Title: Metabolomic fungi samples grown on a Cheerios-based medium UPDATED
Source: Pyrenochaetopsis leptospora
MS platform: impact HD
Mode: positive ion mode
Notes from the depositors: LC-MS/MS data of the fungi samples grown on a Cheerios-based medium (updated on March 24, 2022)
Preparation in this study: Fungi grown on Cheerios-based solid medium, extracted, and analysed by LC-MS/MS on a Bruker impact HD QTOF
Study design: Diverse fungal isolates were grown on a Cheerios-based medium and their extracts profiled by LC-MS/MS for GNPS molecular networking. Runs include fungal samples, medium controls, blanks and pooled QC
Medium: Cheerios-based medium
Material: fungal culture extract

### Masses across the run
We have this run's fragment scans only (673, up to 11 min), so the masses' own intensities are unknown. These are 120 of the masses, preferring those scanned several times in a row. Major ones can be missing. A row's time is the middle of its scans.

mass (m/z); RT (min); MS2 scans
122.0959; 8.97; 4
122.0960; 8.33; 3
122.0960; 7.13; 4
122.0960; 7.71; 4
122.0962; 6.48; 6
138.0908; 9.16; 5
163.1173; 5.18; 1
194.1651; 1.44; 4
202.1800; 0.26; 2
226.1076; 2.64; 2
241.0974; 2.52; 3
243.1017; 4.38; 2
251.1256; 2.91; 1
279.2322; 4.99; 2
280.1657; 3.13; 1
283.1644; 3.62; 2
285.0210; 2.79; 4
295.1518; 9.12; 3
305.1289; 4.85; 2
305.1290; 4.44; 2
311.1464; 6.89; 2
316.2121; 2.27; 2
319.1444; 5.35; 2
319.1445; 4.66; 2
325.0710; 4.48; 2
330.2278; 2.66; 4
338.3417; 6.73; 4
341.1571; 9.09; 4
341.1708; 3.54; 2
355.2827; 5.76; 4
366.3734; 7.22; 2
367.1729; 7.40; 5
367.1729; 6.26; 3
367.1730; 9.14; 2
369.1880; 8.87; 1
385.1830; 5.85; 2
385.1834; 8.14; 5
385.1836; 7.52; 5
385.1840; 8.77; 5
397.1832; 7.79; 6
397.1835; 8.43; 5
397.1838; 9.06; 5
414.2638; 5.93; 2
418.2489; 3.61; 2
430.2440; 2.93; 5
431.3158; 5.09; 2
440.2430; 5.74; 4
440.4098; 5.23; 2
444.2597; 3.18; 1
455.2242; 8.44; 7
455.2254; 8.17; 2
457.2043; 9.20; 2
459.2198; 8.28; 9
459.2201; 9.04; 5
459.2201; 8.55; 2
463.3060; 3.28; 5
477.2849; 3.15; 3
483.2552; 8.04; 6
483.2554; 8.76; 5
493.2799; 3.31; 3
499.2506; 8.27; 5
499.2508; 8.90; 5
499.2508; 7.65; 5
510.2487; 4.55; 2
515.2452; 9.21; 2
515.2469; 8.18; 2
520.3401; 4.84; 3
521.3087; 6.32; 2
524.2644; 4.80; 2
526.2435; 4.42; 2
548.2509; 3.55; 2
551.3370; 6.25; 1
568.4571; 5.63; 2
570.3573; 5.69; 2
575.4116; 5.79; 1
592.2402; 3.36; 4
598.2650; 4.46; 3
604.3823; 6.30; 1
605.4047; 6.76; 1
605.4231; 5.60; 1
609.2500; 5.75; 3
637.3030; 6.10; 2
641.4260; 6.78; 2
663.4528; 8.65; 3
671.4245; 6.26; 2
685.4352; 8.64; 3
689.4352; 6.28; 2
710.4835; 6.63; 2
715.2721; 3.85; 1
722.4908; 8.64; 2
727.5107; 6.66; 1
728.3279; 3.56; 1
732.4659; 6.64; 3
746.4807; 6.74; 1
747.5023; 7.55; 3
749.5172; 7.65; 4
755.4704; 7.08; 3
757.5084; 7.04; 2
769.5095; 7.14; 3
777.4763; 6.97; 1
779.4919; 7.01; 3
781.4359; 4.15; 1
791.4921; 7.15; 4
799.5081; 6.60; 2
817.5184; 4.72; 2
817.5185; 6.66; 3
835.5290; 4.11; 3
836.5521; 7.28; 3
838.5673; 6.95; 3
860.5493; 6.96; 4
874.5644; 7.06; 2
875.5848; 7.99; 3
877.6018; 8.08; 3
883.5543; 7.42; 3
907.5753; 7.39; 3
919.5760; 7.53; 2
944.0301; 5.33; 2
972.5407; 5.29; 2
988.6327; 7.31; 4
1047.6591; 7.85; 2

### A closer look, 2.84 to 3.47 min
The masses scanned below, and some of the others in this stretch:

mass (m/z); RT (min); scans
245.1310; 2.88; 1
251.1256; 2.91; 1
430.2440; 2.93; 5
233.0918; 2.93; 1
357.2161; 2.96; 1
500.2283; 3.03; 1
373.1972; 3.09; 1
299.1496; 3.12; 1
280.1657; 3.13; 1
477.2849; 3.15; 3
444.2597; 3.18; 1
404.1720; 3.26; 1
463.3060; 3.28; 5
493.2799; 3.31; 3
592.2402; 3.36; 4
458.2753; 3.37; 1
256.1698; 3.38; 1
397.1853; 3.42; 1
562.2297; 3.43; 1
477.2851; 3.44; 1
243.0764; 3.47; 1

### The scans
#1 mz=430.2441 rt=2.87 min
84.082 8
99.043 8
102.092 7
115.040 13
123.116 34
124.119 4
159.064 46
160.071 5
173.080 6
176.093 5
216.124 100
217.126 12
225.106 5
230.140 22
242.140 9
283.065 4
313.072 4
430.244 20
C21H36NO8+; most likely C21H35NO8 as [M+H]+. No structure assigned. A better scan would help confirm this. (p = 0.78).
Candidates for C21H35NO8 [M+H]+, with the chance of each:
- COC(=O)CCC(=O)OCCN1C(C)(C)CC(OC(=O)CCC(=O)OC)CC1(C)C, p=0.35
- none of these, p=0.65
Fragment ions:
- 84.082 C5H10N+
- 102.092 C5H12NO+
- 123.116 C9H15+
- 159.064 C7H11O4+
- 173.080 C8H13O4+
- 216.124 C10H18NO4+
- 430.244 C21H36NO8+ (precursor)

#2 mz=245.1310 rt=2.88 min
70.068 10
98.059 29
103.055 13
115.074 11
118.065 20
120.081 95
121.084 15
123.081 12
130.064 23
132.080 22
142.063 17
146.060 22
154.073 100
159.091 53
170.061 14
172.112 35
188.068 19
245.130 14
Fragments with one fitting formula: 103.055 C8H7+. Tentative formulas, best first: C11H21N2O2S+ 0.08.

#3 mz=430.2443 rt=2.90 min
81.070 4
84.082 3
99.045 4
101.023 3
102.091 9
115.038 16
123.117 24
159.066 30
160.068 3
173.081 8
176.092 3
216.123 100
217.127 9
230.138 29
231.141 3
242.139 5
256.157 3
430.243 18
[M+H]+ of C21H35NO8, probably COC(=O)CCC(=O)OCCN1C(C)(C)CC(OC(=O)CCC(=O)OC)CC1(C)C. (p = 0.77).
Candidates for C21H35NO8 [M+H]+, with the chance of each:
- COC(=O)CCC(=O)OCCN1C(C)(C)CC(OC(=O)CCC(=O)OC)CC1(C)C, p=0.77
- none of these, p=0.23
Fragment ions:
- 81.070 C6H9+
- 102.091 C5H12NO+
- 115.038 C5H7O3+ (*C(=O)CCC(=O)OC)
- 123.117 C9H15+
- 159.066 C7H11O4+ (*CCOC(=O)CCC(=O)OC)
- 173.081 C8H13O4+
- 216.123 C10H18NO4+
- 230.138 C11H20NO4+
- 242.139 C12H20NO4+ (C9H16O4 lost)
- 430.243 C21H36NO8+ (precursor)

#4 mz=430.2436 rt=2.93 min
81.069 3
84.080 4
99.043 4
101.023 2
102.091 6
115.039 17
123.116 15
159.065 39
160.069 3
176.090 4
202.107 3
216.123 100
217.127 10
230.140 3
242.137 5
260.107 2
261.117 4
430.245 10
[M+H]+ of C21H35NO8, probably COC(=O)CCC(=O)OCCN1C(C)(C)CC(OC(=O)CCC(=O)OC)CC1(C)C. (p = 0.78). Class: Carboxylic acids and derivatives.
Candidates for C21H35NO8 [M+H]+, with the chance of each:
- COC(=O)CCC(=O)OCCN1C(C)(C)CC(OC(=O)CCC(=O)OC)CC1(C)C, p=0.78
- none of these, p=0.22
Fragment ions:
- 102.091 C5H12NO+
- 115.039 C5H7O3+ (*C(=O)CCC(=O)OC)
- 123.116 C9H15+
- 159.065 C7H11O4+ (*CCOC(=O)CCC(=O)OC)
- 216.123 C10H18NO4+
- 430.245 C21H36NO8+ (precursor)

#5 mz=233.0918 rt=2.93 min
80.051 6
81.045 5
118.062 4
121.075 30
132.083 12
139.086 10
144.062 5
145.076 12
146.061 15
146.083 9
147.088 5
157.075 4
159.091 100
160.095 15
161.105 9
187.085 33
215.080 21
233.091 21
C12H13N2O3+; most likely C12H12N2O3 as [M+H]+. No structure assigned. (p = 0.81).
Fragment ions:
- 81.045 C4H5N2+ (C8H8O3 lost)
- 121.075 C7H9N2+ (C5H4O3 lost)
- 145.076 C9H9N2+ (C3H4O3 lost)
- 157.075 C10H9N2+ (C2H4O3 lost)
- 159.091 C10H11N2+ (C2H2O3 lost)
- 187.085 C11H11N2O+ (CH2O2 lost)
- 215.080 C12H11N2O2+ (H2O lost)
- 233.091 C12H13N2O3+ (precursor)

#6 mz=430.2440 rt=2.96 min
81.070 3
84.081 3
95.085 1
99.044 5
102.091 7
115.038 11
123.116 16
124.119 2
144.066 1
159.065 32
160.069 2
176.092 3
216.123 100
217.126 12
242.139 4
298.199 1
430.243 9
[M+H]+ of C21H35NO8, probably COC(=O)CCC(=O)OCCN1C(C)(C)CC(OC(=O)CCC(=O)OC)CC1(C)C. (p = 0.78). Class: Carboxylic acids and derivatives.
Candidates for C21H35NO8 [M+H]+, with the chance of each:
- COC(=O)CCC(=O)OCCN1C(C)(C)CC(OC(=O)CCC(=O)OC)CC1(C)C, p=0.78
- none of these, p=0.22
Fragment ions:
- 99.044 C5H7O2+
- 102.091 C5H12NO+
- 115.038 C5H7O3+ (*C(=O)CCC(=O)OC)
- 123.116 C9H15+
- 159.065 C7H11O4+ (*CCOC(=O)CCC(=O)OC)
- 216.123 C10H18NO4+
- 242.139 C12H20NO4+ (C9H16O4 lost)
- 430.243 C21H36NO8+ (precursor)

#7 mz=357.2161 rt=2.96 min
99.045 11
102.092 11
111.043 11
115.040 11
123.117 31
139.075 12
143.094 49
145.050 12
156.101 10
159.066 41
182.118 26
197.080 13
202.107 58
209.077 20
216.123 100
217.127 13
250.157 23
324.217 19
Probably not a sample metabolite as such: magnesium adduct ion, MgC17H34N2O2Cl+. (p = 0.51)

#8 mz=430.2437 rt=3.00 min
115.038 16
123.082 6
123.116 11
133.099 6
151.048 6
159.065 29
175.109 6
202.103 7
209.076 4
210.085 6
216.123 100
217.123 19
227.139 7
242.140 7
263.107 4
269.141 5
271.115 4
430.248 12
C21H36NO8+; most likely C21H35NO8 as [M+H]+. No structure assigned. A better scan would help confirm this. (p = 0.84).
Candidates for C21H35NO8 [M+H]+, with the chance of each:
- CCOC(=O)CCC(=O)OCCN1C(C)(C)CC(OC(=O)CCC(=O)O)CC1(C)C (in silico), p=0.17
- none of these, p=0.83
Fragment ions:
- 115.038 C5H7O3+
- 123.116 C9H15+
- 159.065 C7H11O4+
- 216.123 C10H18NO4+

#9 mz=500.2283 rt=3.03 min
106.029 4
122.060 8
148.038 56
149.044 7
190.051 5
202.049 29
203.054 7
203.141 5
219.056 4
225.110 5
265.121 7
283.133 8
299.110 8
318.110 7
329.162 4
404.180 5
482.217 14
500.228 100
C27H34NO8+; most likely C27H33NO8 as [M+H]+. No structure assigned. (p = 0.95). Class: Steroids and steroid derivatives.
Candidates for C27H33NO8 [M+H]+, with the chance of each:
- 1,11-dideacetyl pyripyropene A, CC(=O)OC1CC2C(C)(CO)C(O)CCC2(C)C2C(O)c3c(cc(-c4cccnc4)oc3=O)OC12C, p=0.10
- COC1OCC2(C)C(CCC3(C)C2CC(O)C2(C)Oc4cc(-c5cccnc5)oc(=O)c4C(O)C32)O1, p=0.06
- CC(=O)OCC1(C)C(O)CCC2(C)C1CC(O)C1(C)Oc3cc(-c4cccnc4)oc(=O)c3C(O)C21 (in silico), p=0.06
- none of these, p=0.78
Fragment ions:
- 106.029 C6H4NO+
- 122.060 C7H8NO+
- 148.038 C8H6NO2+
- 190.051 C10H8NO3+
- 202.049 C11H8NO3+
- 265.121 C18H17O2+
- 283.133 C18H19O3+
- 318.110 C17H18O6+•
- 482.217 C27H32NO7+ (H2O lost)
- 500.228 C27H34NO8+ (precursor)

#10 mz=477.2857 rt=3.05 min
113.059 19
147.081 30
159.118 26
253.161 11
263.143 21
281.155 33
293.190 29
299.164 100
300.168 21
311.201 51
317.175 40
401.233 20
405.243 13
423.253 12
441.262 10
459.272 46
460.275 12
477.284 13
Composition C27H41O7+; not identified further. (p = 0.98).
Fragment ions:
- 113.059 C6H9O2+
- 147.081 C10H11O+
- 299.164 C19H23O3+ (C8H18O4 lost)
- 311.201 C21H27O2+ (C6H14O5 lost)
- 317.175 C19H25O4+ (C8H16O3 lost)
- 401.233 C24H33O5+ (C3H8O2 lost)
- 405.243 C27H33O3+
- 423.253 C27H35O4+ (3 H2O lost)
- 441.262 C27H37O5+ (2 H2O lost)
- 459.272 C27H39O6+ (H2O lost)
- 477.284 C27H41O7+ (precursor)

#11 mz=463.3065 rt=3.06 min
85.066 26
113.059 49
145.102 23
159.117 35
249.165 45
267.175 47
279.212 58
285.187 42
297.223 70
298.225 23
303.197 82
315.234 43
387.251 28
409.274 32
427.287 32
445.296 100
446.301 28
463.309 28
Composition C27H43O6+; not identified further. A better scan would help confirm this.

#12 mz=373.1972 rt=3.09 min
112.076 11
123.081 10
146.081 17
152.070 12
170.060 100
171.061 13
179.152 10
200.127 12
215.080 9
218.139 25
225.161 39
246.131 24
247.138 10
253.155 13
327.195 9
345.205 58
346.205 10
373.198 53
C17H29N2O7+; most likely C17H28N2O7 as [M+H]+. No structure assigned. A better scan would help confirm this. (p = 0.79).
Fragment ions:
- 112.076 C6H10NO+
- 146.081 C6H12NO3+
- 152.070 C8H10NO2+
- 170.060 C11H8NO+
- 200.127 C10H18NO3+ (C7H11NO4 lost)
- 218.139 C10H20NO4+ (C7H9NO3 lost)
- 253.155 C13H21N2O3+ (C4H8O4 lost)
- 373.198 C17H29N2O7+ (precursor)

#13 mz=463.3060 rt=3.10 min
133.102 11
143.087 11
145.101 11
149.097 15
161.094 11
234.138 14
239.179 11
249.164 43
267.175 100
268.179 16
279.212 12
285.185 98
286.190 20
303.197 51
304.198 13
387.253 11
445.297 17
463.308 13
Composition C27H43O6+; not identified further. A better scan would help confirm this.

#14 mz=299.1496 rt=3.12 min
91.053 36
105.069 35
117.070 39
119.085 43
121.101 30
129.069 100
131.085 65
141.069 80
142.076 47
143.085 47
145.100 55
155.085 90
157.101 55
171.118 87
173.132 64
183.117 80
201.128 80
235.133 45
C15H23O6+; most likely C15H22O6 as [M+H]+. No structure assigned. (p = 0.94).
Fragment ions:
- 91.053 C7H7+
- 105.069 C8H9+ (C7H14O6 lost)
- 117.070 C9H9+ (C6H14O6 lost)
- 119.085 C9H11+ (C6H12O6 lost)
- 121.101 C9H13+ (C6H10O6 lost)
- 129.069 C10H9+
- 131.085 C10H11+ (C5H12O6 lost)
- 141.069 C11H9+
- 143.085 C11H11+
- 145.100 C11H13+ (C4H10O6 lost)
- 155.085 C12H11+
- 157.101 C12H13+
- 173.132 C13H17+ (C2H6O6 lost)
- 183.117 C14H15+
- 235.133 C14H19O3+ (CH2O2 + H2O lost)

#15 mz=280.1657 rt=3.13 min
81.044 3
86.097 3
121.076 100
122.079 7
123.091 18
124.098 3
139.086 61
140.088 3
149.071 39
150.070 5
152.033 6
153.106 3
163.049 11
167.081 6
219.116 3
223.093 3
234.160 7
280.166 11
C14H22N3O3+; most likely C14H21N3O3 as [M+H]+. No structure assigned. (p = 0.98). Class: Carboxylic acids and derivatives.
Candidates for C14H21N3O3 [M+H]+, with the chance of each:
- Cc1nc(C)c(C(=O)NC(CC(C)C)C(=O)O)nc1C, p=0.06
- CCC(C)C(NC(=O)c1nc(C)c(C)nc1C)C(=O)O, p=0.04
- none of these, p=0.90
Fragment ions:
- 121.076 C7H9N2+ (C7H13NO3 lost)
- 139.086 C7H11N2O+ (C7H11NO2 lost)
- 149.071 C8H9N2O+ (C6H13NO2 lost)
- 167.081 C8H11N2O2+ (C6H11NO lost)
- 234.160 C13H20N3O+ (CH2O2 lost)
- 280.166 C14H22N3O3+ (precursor)

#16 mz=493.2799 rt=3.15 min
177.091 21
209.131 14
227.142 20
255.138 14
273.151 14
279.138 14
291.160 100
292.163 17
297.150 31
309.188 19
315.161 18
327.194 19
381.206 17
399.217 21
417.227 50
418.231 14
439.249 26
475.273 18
Ion formula probably C27H41O8+.

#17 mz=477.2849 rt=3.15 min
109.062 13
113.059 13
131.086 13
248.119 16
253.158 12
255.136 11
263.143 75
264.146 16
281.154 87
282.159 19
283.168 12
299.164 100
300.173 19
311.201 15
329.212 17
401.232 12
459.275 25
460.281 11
Composition C27H41O7+; not identified further.

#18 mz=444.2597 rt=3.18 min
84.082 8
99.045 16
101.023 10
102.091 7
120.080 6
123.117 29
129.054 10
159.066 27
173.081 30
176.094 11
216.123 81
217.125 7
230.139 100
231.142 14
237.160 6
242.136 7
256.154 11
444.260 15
Ion formula probably C22H38NO8+. (p = 0.69).
Candidates for C22H37NO8 [M+H]+, with the chance of each:
- CCOC(=O)CCC(=O)OCCN1C(C)(C)CC(OC(=O)CCC(=O)OC)CC1(C)C (in silico), p=0.12
- none of these, p=0.88
Fragment ions:
- 99.045 C5H7O2+
- 101.023 C4H5O3+
- 102.091 C5H12NO+
- 120.080 C8H10N+
- 123.117 C9H15+
- 129.054 C6H9O3+
- 159.066 C7H11O4+
- 173.081 C8H13O4+
- 216.123 C10H18NO4+
- 230.139 C11H20NO4+
- 256.154 C13H22NO4+ (C9H16O4 lost)
- 444.260 C22H38NO8+ (precursor)

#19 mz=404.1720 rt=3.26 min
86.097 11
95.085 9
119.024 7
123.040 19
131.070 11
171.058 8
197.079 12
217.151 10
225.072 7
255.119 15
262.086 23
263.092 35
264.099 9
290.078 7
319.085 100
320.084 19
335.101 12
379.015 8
Fragments with one fitting formula: 131.070 C6H11O3+, 95.085 C7H11+, 86.097 C5H12N+.

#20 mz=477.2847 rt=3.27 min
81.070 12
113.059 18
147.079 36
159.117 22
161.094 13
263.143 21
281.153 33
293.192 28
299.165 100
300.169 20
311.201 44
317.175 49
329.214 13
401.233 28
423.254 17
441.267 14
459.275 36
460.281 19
Composition C27H41O7+; not identified further. (p = 0.98).
Fragment ions:
- 81.070 C6H9+
- 113.059 C6H9O2+
- 147.079 C10H11O+
- 159.117 C12H15+
- 299.165 C19H23O3+ (C8H18O4 lost)
- 311.201 C21H27O2+ (C6H14O5 lost)
- 317.175 C19H25O4+ (C8H16O3 lost)
- 401.233 C24H33O5+ (C3H8O2 lost)
- 423.254 C27H35O4+ (3 H2O lost)
- 459.275 C27H39O6+ (H2O lost)
- 460.281 C27H40O6+•

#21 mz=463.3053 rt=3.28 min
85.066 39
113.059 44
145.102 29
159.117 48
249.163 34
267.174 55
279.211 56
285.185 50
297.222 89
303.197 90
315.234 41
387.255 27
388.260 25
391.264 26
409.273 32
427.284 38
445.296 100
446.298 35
C27H43O6+; most likely C27H42O6 as [M+H]+. No structure assigned.

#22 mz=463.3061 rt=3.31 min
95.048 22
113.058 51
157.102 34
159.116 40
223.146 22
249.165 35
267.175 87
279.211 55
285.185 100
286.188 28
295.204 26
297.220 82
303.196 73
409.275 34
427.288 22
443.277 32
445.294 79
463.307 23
C27H43O6+; most likely C27H42O6 as [M+H]+. No structure assigned. (p = 0.83).
Fragment ions:
- 157.102 C12H13+
- 159.116 C12H15+
- 285.185 C19H25O2+ (C8H18O4 lost)
- 297.220 C21H29O+ (C6H14O5 lost)
- 303.196 C19H27O3+ (C8H16O3 lost)
- 445.294 C27H41O5+ (H2O lost)
- 463.307 C27H43O6+ (precursor)

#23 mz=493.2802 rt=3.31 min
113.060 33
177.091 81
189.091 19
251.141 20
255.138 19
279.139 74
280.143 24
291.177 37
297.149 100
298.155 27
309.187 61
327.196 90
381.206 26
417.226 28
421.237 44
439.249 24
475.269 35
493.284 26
Ion formula probably C27H41O8+.

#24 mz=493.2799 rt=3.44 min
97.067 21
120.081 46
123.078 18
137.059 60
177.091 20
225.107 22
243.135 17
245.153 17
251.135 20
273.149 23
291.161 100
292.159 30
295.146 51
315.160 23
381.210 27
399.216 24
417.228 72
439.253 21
Fragments with one fitting formula: 120.081 C8H10N+. Commonly read as 120.081 (phenylalanine immonium), though other structures fit.

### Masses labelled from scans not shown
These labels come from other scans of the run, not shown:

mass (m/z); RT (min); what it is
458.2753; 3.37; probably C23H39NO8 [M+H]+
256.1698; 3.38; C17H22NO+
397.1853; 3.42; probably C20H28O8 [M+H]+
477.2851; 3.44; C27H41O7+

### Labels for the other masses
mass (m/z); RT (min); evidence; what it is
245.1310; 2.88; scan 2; unknown
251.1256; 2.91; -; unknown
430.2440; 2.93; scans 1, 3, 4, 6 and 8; likely COC(=O)CCC(=O)OCCN1C(C)(C)CC(OC(=O)CCC(=O)OC)CC1(C)C, C21H35NO8 [M+H]+, usually a lab contaminant
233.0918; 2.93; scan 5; probably C12H12N2O3 [M+H]+
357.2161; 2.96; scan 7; probably a magnesium adduct ion
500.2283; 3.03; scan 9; probably C27H33NO8 [M+H]+
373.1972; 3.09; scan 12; probably C17H28N2O7 [M+H]+
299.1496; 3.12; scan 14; probably C15H22O6 [M+H]+
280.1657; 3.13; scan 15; probably C14H21N3O3 [M+H]+
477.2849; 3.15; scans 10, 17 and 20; C27H41O7+
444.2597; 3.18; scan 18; tentatively C22H38NO8+
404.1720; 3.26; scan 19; unknown
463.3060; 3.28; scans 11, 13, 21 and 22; probably C27H42O6 [M+H]+
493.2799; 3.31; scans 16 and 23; tentatively C27H41O8+
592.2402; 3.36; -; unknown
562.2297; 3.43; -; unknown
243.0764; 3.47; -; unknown